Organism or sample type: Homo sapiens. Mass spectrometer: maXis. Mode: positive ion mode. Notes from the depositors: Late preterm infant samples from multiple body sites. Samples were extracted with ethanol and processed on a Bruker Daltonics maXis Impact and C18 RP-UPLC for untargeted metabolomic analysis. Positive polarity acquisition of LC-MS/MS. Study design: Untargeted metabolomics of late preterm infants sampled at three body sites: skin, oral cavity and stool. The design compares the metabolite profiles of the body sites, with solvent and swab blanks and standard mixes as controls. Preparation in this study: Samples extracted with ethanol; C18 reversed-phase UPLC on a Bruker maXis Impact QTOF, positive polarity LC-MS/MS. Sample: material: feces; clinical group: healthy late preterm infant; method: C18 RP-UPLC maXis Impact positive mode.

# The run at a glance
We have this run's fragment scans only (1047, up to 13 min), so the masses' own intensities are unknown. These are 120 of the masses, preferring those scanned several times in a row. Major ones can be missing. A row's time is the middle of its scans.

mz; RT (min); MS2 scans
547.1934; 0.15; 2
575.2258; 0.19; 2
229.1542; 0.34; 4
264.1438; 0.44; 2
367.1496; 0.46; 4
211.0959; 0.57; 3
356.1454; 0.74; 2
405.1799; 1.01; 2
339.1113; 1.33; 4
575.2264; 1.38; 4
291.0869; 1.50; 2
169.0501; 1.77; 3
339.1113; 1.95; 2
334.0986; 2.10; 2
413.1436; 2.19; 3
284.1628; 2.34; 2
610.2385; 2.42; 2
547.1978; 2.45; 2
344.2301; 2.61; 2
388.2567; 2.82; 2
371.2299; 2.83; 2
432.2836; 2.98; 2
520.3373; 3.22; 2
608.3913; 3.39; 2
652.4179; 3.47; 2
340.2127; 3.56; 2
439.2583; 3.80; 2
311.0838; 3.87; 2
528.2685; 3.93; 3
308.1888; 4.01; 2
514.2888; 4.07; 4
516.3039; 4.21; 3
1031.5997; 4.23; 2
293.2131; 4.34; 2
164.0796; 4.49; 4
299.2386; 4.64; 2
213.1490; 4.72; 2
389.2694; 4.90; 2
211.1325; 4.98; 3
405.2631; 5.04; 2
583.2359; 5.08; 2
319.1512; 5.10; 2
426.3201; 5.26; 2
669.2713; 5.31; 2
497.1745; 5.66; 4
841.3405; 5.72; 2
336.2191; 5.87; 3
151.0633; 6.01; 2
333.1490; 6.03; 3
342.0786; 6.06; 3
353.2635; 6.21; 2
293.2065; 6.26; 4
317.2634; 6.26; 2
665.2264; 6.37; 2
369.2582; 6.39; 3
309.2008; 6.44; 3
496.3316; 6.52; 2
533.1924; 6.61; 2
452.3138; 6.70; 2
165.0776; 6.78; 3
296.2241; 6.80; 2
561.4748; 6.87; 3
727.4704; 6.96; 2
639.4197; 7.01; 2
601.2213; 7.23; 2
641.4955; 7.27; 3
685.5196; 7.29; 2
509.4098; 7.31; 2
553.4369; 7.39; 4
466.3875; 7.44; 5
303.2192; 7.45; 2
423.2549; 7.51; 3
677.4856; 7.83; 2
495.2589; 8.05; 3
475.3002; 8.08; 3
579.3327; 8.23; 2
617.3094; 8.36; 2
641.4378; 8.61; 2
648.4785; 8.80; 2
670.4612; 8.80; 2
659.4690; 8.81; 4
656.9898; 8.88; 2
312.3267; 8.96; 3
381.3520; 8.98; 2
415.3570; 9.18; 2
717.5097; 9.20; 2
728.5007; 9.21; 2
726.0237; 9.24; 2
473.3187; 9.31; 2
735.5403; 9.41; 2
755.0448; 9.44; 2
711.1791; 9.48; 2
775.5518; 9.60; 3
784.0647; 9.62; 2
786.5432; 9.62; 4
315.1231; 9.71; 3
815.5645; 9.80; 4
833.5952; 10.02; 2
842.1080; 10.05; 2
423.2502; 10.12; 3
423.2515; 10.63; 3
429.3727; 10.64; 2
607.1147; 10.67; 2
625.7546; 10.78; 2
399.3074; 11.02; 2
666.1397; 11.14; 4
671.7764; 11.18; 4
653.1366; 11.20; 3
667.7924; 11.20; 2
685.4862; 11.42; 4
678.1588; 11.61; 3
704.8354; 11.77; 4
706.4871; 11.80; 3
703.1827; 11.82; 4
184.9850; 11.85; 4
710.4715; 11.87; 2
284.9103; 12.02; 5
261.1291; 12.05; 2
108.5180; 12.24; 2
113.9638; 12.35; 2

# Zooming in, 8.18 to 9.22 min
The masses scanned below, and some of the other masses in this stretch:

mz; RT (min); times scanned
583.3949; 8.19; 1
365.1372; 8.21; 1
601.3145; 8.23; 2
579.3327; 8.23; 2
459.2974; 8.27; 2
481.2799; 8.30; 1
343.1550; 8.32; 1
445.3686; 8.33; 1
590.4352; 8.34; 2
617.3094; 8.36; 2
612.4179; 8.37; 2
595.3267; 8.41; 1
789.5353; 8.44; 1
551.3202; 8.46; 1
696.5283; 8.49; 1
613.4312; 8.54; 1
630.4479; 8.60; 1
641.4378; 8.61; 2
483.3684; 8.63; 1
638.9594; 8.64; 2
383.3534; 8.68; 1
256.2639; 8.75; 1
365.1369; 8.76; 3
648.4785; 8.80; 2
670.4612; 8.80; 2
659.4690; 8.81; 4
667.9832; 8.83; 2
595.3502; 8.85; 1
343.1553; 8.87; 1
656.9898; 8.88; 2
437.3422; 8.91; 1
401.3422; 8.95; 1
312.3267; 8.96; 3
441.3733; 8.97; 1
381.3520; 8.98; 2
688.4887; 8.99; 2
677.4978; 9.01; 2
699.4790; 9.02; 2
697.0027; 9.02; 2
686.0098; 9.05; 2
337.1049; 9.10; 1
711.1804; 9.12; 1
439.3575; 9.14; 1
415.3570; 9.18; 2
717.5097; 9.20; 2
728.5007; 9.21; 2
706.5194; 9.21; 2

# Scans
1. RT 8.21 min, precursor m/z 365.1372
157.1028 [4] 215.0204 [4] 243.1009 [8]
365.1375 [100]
C20H22NaO5+; most likely C20H22O5 as [M+Na]+. No structure assigned. This scan alone may not settle the call. Estimated probability 0.83.
Peaks:
365.1375 C20H22NaO5+ (precursor)
157.1028 C12H13+
Candidates for C20H22O5 [M+Na]+, with the chance of each:
0.23 Di(propylene glycol) dibenzoate, CC(COCC(C)OC(=O)c1ccccc1)OC(=O)c1ccccc1
0.16 2-(2-benzoyloxypropoxy)propyl benzoate, CC(COC(=O)c1ccccc1)OCC(C)OC(=O)c1ccccc1
0.12 3-(3-benzoyloxypropoxy)propyl benzoate, O=C(OCCCOCCCOC(=O)c1ccccc1)c1ccccc1
0.05 2-(1-benzoyloxypropan-2-yloxy)propyl benzoate, CC(COC(=O)c1ccccc1)OC(C)COC(=O)c1ccccc1
0.44 other

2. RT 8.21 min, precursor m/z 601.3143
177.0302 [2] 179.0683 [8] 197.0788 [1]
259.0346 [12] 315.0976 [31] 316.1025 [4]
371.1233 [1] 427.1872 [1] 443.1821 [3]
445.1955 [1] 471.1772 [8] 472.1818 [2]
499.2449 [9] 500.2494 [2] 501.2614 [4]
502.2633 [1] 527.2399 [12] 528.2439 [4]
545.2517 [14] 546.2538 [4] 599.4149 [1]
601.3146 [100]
C28H51NaO10P+; most likely C28H51O10P as [M+Na]+. No structure assigned. This scan alone may not settle the call. Estimated probability 0.76.
Peaks:
601.3146 C28H51NaO10P+ (precursor)
545.2517 C24H43NaO10P+ loss of C4H8
527.2399 C24H41NaO9P+ loss of C4H10O
471.1772 C20H33NaO9P+
443.1821 C19H33NaO8P+
427.1872 C19H33NaO7P+
179.0683 C8H12NaO3+

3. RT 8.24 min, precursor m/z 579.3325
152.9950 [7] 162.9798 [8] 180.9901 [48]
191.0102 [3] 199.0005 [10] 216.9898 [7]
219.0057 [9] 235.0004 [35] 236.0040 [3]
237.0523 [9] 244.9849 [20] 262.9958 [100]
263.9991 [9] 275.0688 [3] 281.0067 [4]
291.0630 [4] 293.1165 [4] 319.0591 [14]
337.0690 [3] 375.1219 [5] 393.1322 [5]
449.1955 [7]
Comes out with scan 2, and the two masses fit one molecule, C28H51O10P, as [M+Na]+ there and [M+H]+ here. The ion is then C28H52O10P+.
Peaks:
449.1955 C20H34O9P+
393.1322 C16H26O9P+
244.9849 C8H6O7P+
216.9898 C7H6O6P+
199.0005 C4H8O7P+
180.9901 C4H6O6P+
162.9798 C4H4O5P+
152.9950 C3H6O5P+
Candidates for C28H51O10P [M+H]+, with the chance of each:
0.13 CCCCOC(=O)CC(C(=O)OCCCC)P(=O)(OCCCC)C(CC(=O)OCCCC)C(=O)OCCCC (in silico)
0.87 other

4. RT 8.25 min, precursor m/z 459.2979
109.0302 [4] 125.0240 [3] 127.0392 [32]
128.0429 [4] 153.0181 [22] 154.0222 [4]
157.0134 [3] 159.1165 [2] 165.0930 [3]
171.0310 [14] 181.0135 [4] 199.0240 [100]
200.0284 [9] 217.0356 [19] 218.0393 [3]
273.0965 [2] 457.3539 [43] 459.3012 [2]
C24H43O8+; most likely C24H42O8 as [M+H]+. No structure assigned. Estimated probability 0.86. Class: Carboxylic acids and derivatives. This scan alone may not settle the call.
Peaks:
459.3012 C24H43O8+ (precursor)
217.0356 C8H9O7+
199.0240 C8H7O6+
181.0135 C8H5O5+
171.0310 C7H7O5+
153.0181 C7H5O4+
127.0392 C6H7O3+
Candidates for C24H42O8 [M+H]+, with the chance of each:
0.30 tetrabutyl butane-1,2,3,4-tetracarboxylate, CCCCOC(=O)CC(C(=O)OCCCC)C(CC(=O)OCCCC)C(=O)OCCCC
0.10 tetrakis(2-methylpropyl) butane-1,2,3,4-tetracarboxylate, CC(C)COC(=O)CC(C(=O)OCC(C)C)C(CC(=O)OCC(C)C)C(=O)OCC(C)C
0.04 tetrabutan-2-yl butane-1,2,3,4-tetracarboxylate, CCC(C)OC(=O)CC(C(=O)OC(C)CC)C(CC(=O)OC(C)CC)C(=O)OC(C)CC
0.03 tetratert-butyl butane-1,2,3,4-tetracarboxylate, CC(C)(C)OC(=O)CC(C(=O)OC(C)(C)C)C(CC(=O)OC(C)(C)C)C(=O)OC(C)(C)C
0.53 other

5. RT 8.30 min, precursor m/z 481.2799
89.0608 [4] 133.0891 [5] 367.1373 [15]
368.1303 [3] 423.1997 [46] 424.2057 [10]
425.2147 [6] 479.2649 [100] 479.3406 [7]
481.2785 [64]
Appears at about the same time as scan 4, and together they fit one molecule, C24H42O8, as [M+H]+ there and [M+Na]+ here. So this ion is probably C24H42NaO8+.

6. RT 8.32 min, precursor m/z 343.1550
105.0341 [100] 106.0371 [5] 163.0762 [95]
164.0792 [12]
[M+H]+ of C20H22O5; best candidate, uncertain: Di(propylene glycol) dibenzoate, CC(COCC(C)OC(=O)c1ccccc1)OC(=O)c1ccccc1. Estimated probability 0.61. Class: Benzene and substituted derivatives.
Peaks:
163.0762 C10H11O2+
105.0341 C7H5O+
Candidates for C20H22O5 [M+H]+, with the chance of each:
0.61 Di(propylene glycol) dibenzoate, CC(COCC(C)OC(=O)c1ccccc1)OC(=O)c1ccccc1
0.11 2-(2-benzoyloxypropoxy)propyl benzoate, CC(COC(=O)c1ccccc1)OCC(C)OC(=O)c1ccccc1
0.10 3-(3-benzoyloxypropoxy)propyl benzoate, O=C(OCCCOCCCOC(=O)c1ccccc1)c1ccccc1
0.09 2-(1-benzoyloxypropan-2-yloxy)propyl benzoate, CC(COC(=O)c1ccccc1)OC(C)COC(=O)c1ccccc1
0.09 other

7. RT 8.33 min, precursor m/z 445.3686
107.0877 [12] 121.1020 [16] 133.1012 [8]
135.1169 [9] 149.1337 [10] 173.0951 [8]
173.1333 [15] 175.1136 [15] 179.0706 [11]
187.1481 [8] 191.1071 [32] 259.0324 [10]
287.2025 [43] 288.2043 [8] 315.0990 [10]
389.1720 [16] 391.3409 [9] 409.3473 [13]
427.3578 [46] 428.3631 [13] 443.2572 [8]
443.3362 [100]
C29H49O3+; most likely C29H48O3 as [M+H]+. No structure assigned. Estimated probability 0.74. Class: Steroids and steroid derivatives. This scan alone may not settle the call.
Peaks:
427.3578 C29H47O2+ loss of H2O
409.3473 C29H45O+ loss of 2 H2O
391.3409 C29H43+ loss of 3 H2O
287.2025 C19H27O2+
191.1071 C12H15O2+
187.1481 C14H19+
179.0706 C10H11O3+
175.1136 C12H15O+
173.1333 C13H17+
173.0951 C12H13O+
149.1337 C11H17+
135.1169 C10H15+
133.1012 C10H13+
121.1020 C9H13+

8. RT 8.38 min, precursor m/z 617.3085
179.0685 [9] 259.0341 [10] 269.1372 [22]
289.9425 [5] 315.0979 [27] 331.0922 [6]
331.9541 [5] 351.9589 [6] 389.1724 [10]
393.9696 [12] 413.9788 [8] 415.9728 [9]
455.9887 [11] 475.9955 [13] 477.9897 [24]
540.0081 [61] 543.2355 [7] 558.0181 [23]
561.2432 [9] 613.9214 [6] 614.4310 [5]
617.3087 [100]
Tentative composition C28H51NaO11P+.

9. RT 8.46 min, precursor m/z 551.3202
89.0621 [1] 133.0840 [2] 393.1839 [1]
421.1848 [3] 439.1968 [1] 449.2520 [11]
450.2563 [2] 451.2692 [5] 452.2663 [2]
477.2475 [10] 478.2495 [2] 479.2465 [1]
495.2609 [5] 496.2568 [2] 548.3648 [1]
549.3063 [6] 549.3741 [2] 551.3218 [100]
Tentative composition C28H48NaO9+. Another ion of the same compound would help confirm this. Estimated probability 0.72.
Peaks:
551.3218 C28H48NaO9+ (precursor)
495.2609 C24H40NaO9+ loss of C4H8
477.2475 C24H38NaO8+ loss of C4H10O
439.1968 C20H32NaO9+
421.1848 C20H30NaO8+

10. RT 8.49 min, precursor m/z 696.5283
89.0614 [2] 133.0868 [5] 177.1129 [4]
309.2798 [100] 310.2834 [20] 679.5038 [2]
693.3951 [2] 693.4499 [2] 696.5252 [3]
[M+NH4]+ of C36H70O11; a weak lead is CCCCCCCCC=CCCCCCCCC(=O)OCCOCCOCCOCCOCCOCCOCCOCCOCCO or something close to it. Estimated probability 0.56.
Peaks:
696.5252 C36H74NO11+ (precursor)
309.2798 C20H37O2+
133.0868 C6H13O3+

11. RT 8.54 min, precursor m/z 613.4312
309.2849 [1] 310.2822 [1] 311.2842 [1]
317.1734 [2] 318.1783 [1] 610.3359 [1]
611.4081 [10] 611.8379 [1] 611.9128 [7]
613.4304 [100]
Ion formula C32H62NaO9+; adduct and structure open. Another ion of the same compound would help confirm this.

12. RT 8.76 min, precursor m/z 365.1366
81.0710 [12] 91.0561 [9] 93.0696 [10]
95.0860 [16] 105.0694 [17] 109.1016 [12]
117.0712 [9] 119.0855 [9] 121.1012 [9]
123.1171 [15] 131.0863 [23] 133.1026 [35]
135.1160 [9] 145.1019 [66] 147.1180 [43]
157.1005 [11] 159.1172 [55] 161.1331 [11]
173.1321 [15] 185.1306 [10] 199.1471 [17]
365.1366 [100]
Tentative composition C22H21O5+. Estimated probability 0.68.
Peaks:
365.1366 C22H21O5+ (precursor)
159.1172 C12H15+
157.1005 C12H13+
147.1180 C11H15+
145.1019 C11H13+
135.1160 C10H15+
133.1026 C10H13+
131.0863 C10H11+
121.1012 C9H13+
119.0855 C9H11+
117.0712 C9H9+
109.1016 C8H13+
105.0694 C8H9+
95.0860 C7H11+
93.0696 C7H9+
91.0561 C7H7+
81.0710 C6H9+

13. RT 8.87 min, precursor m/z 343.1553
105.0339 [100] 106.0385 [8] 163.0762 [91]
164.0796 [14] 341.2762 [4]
[M+H]+ of C20H22O5; best candidate, uncertain: Di(propylene glycol) dibenzoate, CC(COCC(C)OC(=O)c1ccccc1)OC(=O)c1ccccc1. Estimated probability 0.61.
Peaks:
163.0762 C10H11O2+
105.0339 C7H5O+
Candidates for C20H22O5 [M+H]+, with the chance of each:
0.61 Di(propylene glycol) dibenzoate, CC(COCC(C)OC(=O)c1ccccc1)OC(=O)c1ccccc1
0.11 2-(2-benzoyloxypropoxy)propyl benzoate, CC(COC(=O)c1ccccc1)OCC(C)OC(=O)c1ccccc1
0.10 3-(3-benzoyloxypropoxy)propyl benzoate, O=C(OCCCOCCCOC(=O)c1ccccc1)c1ccccc1
0.09 2-(1-benzoyloxypropan-2-yloxy)propyl benzoate, CC(COC(=O)c1ccccc1)OC(C)COC(=O)c1ccccc1
0.09 other

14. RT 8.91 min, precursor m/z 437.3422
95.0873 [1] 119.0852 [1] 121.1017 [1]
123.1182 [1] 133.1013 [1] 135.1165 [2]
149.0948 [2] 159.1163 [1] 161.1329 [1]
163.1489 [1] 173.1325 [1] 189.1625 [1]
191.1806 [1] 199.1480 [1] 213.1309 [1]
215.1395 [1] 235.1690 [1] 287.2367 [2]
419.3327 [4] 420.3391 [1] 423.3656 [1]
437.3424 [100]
Ion formula C30H45O2+; adduct and structure open. Estimated probability 0.93. Class: Prenol lipids. This scan alone may not settle the call.
Peaks:
437.3424 C30H45O2+ (precursor)
419.3327 C30H43O+ loss of H2O
287.2367 C20H31O+
235.1690 C15H23O2+
199.1480 C15H19+
191.1806 C14H23+
189.1625 C14H21+
173.1325 C13H17+
163.1489 C12H19+
161.1329 C12H17+
159.1163 C12H15+
149.0948 C10H13O+
135.1165 C10H15+
133.1013 C10H13+
123.1182 C9H15+
121.1017 C9H13+
119.0852 C9H11+
95.0873 C7H11+

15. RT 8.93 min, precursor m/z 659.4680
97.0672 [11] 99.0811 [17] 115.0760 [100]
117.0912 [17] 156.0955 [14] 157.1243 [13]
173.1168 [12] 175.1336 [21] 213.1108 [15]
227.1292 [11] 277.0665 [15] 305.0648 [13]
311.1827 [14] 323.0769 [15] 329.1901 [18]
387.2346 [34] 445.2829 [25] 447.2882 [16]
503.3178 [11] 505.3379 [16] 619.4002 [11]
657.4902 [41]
Tentative composition C34H68NaO10+. Another ion of the same compound would help confirm this. Estimated probability 0.50.
Peaks:
503.3178 C24H48NaO9+
445.2829 C21H42NaO8+
387.2346 C18H36NaO7+
227.1292 C12H19O4+
175.1336 C9H19O3+
173.1168 C9H17O3+
157.1243 C9H17O2+
117.0912 C6H13O2+
115.0760 C6H11O2+
99.0811 C6H11O+

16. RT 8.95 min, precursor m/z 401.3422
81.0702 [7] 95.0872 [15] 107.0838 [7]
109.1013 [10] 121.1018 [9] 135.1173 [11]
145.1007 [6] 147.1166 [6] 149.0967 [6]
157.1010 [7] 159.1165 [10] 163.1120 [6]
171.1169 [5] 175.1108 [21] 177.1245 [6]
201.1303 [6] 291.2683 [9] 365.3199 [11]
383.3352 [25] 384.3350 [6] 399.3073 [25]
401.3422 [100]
C27H45O2+; most likely C27H44O2 as [M+H]+. No structure assigned. Estimated probability 0.79. Class: Steroids and steroid derivatives. This scan alone may not settle the call.
Peaks:
401.3422 C27H45O2+ (precursor)
383.3352 C27H43O+ loss of H2O
365.3199 C27H41+ loss of 2 H2O
291.2683 C20H35O+
175.1108 C12H15O+
171.1169 C13H15+
163.1120 C11H15O+
159.1165 C12H15+
157.1010 C12H13+
149.0967 C10H13O+
147.1166 C11H15+
145.1007 C11H13+
135.1173 C10H15+
121.1018 C9H13+
109.1013 C8H13+
95.0872 C7H11+
81.0702 C6H9+
Candidates for C27H44O2 [M+H]+, with the chance of each:
0.38 7-Oxocholesterol, CC(C)CCCC(C)C1CCC2C3C(=O)C=C4CC(O)CCC4(C)C3CCC12C
0.07 CC(C)CCCC(C)C1CCC2C3C(=O)C=C4CCCC(O)C4(C)C3CCC12C
0.07 alfacalcidol, C=C1C(=CC=C2CCCC3(C)C2CCC3C(C)CCCC(C)C)CC(O)CC1O
0.06 CCCCCCCCC1CCC2C3C(=O)C=C4CC(O)CCC4(C)C3CCC12C
0.42 other

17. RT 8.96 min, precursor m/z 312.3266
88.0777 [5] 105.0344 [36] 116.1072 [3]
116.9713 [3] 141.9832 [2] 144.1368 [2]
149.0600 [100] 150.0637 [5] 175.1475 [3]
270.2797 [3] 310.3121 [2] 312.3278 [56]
Ion formula C20H42NO+; adduct and structure open. This scan alone may not settle the call. Some main peaks are unassigned, so the spectrum may be mixed.

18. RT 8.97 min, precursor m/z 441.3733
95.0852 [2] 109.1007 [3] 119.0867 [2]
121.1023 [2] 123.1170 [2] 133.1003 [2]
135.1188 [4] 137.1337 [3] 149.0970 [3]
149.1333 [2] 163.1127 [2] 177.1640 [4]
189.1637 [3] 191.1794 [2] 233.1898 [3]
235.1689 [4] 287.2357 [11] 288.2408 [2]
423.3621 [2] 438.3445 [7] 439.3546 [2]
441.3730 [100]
[M+H]+ of C30H48O2; best candidate, uncertain: 11-oxo-alpha-amyrin, CC1CCC2(C)CCC3(C)C(=CC(=O)C4C5(C)CCC(O)C(C)(C)C5CCC43C)C2C1C. Estimated probability 0.55. Class: Prenol lipids.
Peaks:
441.3730 C30H49O2+ (precursor)
423.3621 C30H47O+ loss of H2O
287.2357 C20H31O+
235.1689 C15H23O2+
233.1898 C16H25O+
191.1794 C14H23+
189.1637 C14H21+
177.1640 C13H21+
163.1127 C11H15O+
149.1333 C11H17+
149.0970 C10H13O+
137.1337 C10H17+
135.1188 C10H15+
133.1003 C10H13+
123.1170 C9H15+
121.1023 C9H13+
119.0867 C9H11+
109.1007 C8H13+
95.0852 C7H11+
Candidates for C30H48O2 [M+H]+, with the chance of each:
0.55 11-oxo-alpha-amyrin, CC1CCC2(C)CCC3(C)C(=CC(=O)C4C5(C)CCC(O)C(C)(C)C5CCC43C)C2C1C
0.23 11-oxo-beta-amyrin, CC1(C)CCC2(C)CCC3(C)C(=CC(=O)C4C5(C)CCC(O)C(C)(C)C5CCC43C)C2C1
0.22 other

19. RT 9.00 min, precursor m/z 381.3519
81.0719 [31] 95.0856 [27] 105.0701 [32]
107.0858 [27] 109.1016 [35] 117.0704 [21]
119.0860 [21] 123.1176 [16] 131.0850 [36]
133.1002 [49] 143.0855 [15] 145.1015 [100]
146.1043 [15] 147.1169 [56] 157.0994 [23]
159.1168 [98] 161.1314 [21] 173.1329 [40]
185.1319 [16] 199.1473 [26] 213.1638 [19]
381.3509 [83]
C28H45+; most likely C28H48O2 as [M+H-2H2O]+. No structure assigned. Estimated probability 0.72.
Peaks:
381.3509 C28H45+ (precursor)
213.1638 C16H21+
199.1473 C15H19+
185.1319 C14H17+
173.1329 C13H17+
161.1314 C12H17+
159.1168 C12H15+
147.1169 C11H15+
145.1015 C11H13+
143.0855 C11H11+
133.1002 C10H13+
131.0850 C10H11+
123.1176 C9H15+
119.0860 C9H11+
117.0704 C9H9+
109.1016 C8H13+
107.0858 C8H11+
105.0701 C8H9+
95.0856 C7H11+
81.0719 C6H9+

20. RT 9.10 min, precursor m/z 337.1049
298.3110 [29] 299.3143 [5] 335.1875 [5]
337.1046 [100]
Tentative composition C18H18NaO5+. This scan alone may not settle the call.

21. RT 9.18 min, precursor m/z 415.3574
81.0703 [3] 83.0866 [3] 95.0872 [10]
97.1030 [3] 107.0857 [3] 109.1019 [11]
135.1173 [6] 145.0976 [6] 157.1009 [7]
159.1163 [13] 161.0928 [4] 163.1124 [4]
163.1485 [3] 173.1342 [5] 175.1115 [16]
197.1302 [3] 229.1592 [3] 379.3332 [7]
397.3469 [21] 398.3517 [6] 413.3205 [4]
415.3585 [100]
C28H47O2+; most likely C28H46O2 as [M+H]+. No structure assigned. Estimated probability 0.82.
Peaks:
415.3585 C28H47O2+ (precursor)
397.3469 C28H45O+ loss of H2O
379.3332 C28H43+ loss of 2 H2O
229.1592 C16H21O+
175.1115 C12H15O+
173.1342 C13H17+
163.1485 C12H19+
163.1124 C11H15O+
159.1163 C12H15+
157.1009 C12H13+
135.1173 C10H15+
109.1019 C8H13+
107.0857 C8H11+
97.1030 C7H13+
95.0872 C7H11+
83.0866 C6H11+
81.0703 C6H9+
Candidates for C28H46O2 [M+H]+, with the chance of each:
0.19 CC(C)C(C)CCC(C)C1CCC2C3C(C=O)=C4CC(O)CCC4(C)C3CCC12C
0.06 7-Ketocampesterol, CC(C)C(C)CCC(C)C1CCC2C3C(=O)C=C4CC(O)CCC4(C)C3CCC12C
0.06 CCC(CCCC1CCC2C3C(=O)C=C4CC(O)CCC4(C)C3CCC12C)C(C)C
0.03 CC(CCCC(C)(C)C)C1CCC2C3C(=O)C=C4CC(O)CCC4(C)C3CCC12C
0.66 other

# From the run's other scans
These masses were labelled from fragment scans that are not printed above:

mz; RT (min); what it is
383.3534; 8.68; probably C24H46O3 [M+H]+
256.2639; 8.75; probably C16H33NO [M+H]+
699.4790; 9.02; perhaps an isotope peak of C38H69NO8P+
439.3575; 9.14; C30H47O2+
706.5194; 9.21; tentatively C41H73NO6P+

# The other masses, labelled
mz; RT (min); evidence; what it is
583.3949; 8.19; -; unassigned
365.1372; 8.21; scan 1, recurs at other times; probably C20H22O5 [M+Na]+ (perhaps background, or a peak's tail)
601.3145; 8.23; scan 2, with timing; probably [M+Na]+ of the molecule that gives 579.3327 (C28H51O10P)
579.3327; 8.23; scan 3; probably C28H51O10P [M+H]+
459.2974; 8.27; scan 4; probably C24H42O8 [M+H]+
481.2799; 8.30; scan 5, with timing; probably [M+Na]+ of the molecule that gives 459.2974 (C24H42O8)
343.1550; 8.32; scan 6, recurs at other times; tentatively Di(propylene glycol) dibenzoate, C20H22O5 [M+H]+, usually a lab contaminant (perhaps background, or a peak's tail)
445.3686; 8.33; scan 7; probably C29H48O3 [M+H]+
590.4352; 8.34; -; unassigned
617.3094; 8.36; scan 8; tentatively C28H51NaO11P+
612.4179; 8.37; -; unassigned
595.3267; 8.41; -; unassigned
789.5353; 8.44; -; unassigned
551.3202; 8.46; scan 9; tentatively C28H48NaO9+
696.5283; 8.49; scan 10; tentatively CCCCCCCCC=CCCCCCCCC(=O)OCCOCCOCCOCCOCCOCCOCCOCCOCCO or an isomer, C36H70O11 [M+NH4]+, usually a lab contaminant
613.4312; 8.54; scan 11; probably C32H62NaO9+
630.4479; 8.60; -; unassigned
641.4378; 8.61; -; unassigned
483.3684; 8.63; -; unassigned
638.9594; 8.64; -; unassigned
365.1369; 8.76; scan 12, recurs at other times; tentatively C22H21O5+ (perhaps background, or a peak's tail)
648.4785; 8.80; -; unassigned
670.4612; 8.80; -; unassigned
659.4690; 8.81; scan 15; tentatively C34H68NaO10+
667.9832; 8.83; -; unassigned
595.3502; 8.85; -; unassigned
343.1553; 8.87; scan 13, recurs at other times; tentatively Di(propylene glycol) dibenzoate, C20H22O5 [M+H]+, usually a lab contaminant (perhaps background, or a peak's tail)
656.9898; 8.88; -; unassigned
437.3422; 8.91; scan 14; probably C30H45O2+
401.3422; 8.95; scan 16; probably C27H44O2 [M+H]+
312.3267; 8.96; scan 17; probably C20H42NO+ (the spectrum may be mixed)
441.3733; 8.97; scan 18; tentatively 11-oxo-alpha-amyrin, C30H48O2 [M+H]+
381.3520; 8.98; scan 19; probably C28H48O2 [M+H-2H2O]+
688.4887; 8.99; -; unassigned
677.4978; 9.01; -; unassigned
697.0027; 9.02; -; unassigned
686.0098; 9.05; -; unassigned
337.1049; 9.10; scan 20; tentatively C18H18NaO5+
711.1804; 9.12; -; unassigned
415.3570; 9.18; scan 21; probably C28H46O2 [M+H]+
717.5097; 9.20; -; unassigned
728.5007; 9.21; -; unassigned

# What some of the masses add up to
- At 8.23 min, 2 masses probably come from one molecule, C28H51O10P: 579.3327 [M+H]+ and 601.3145 [M+Na]+.
- At 8.27 min, 2 masses probably come from one molecule, C24H42O8: 459.2974 [M+H]+ and 481.2799 [M+Na]+.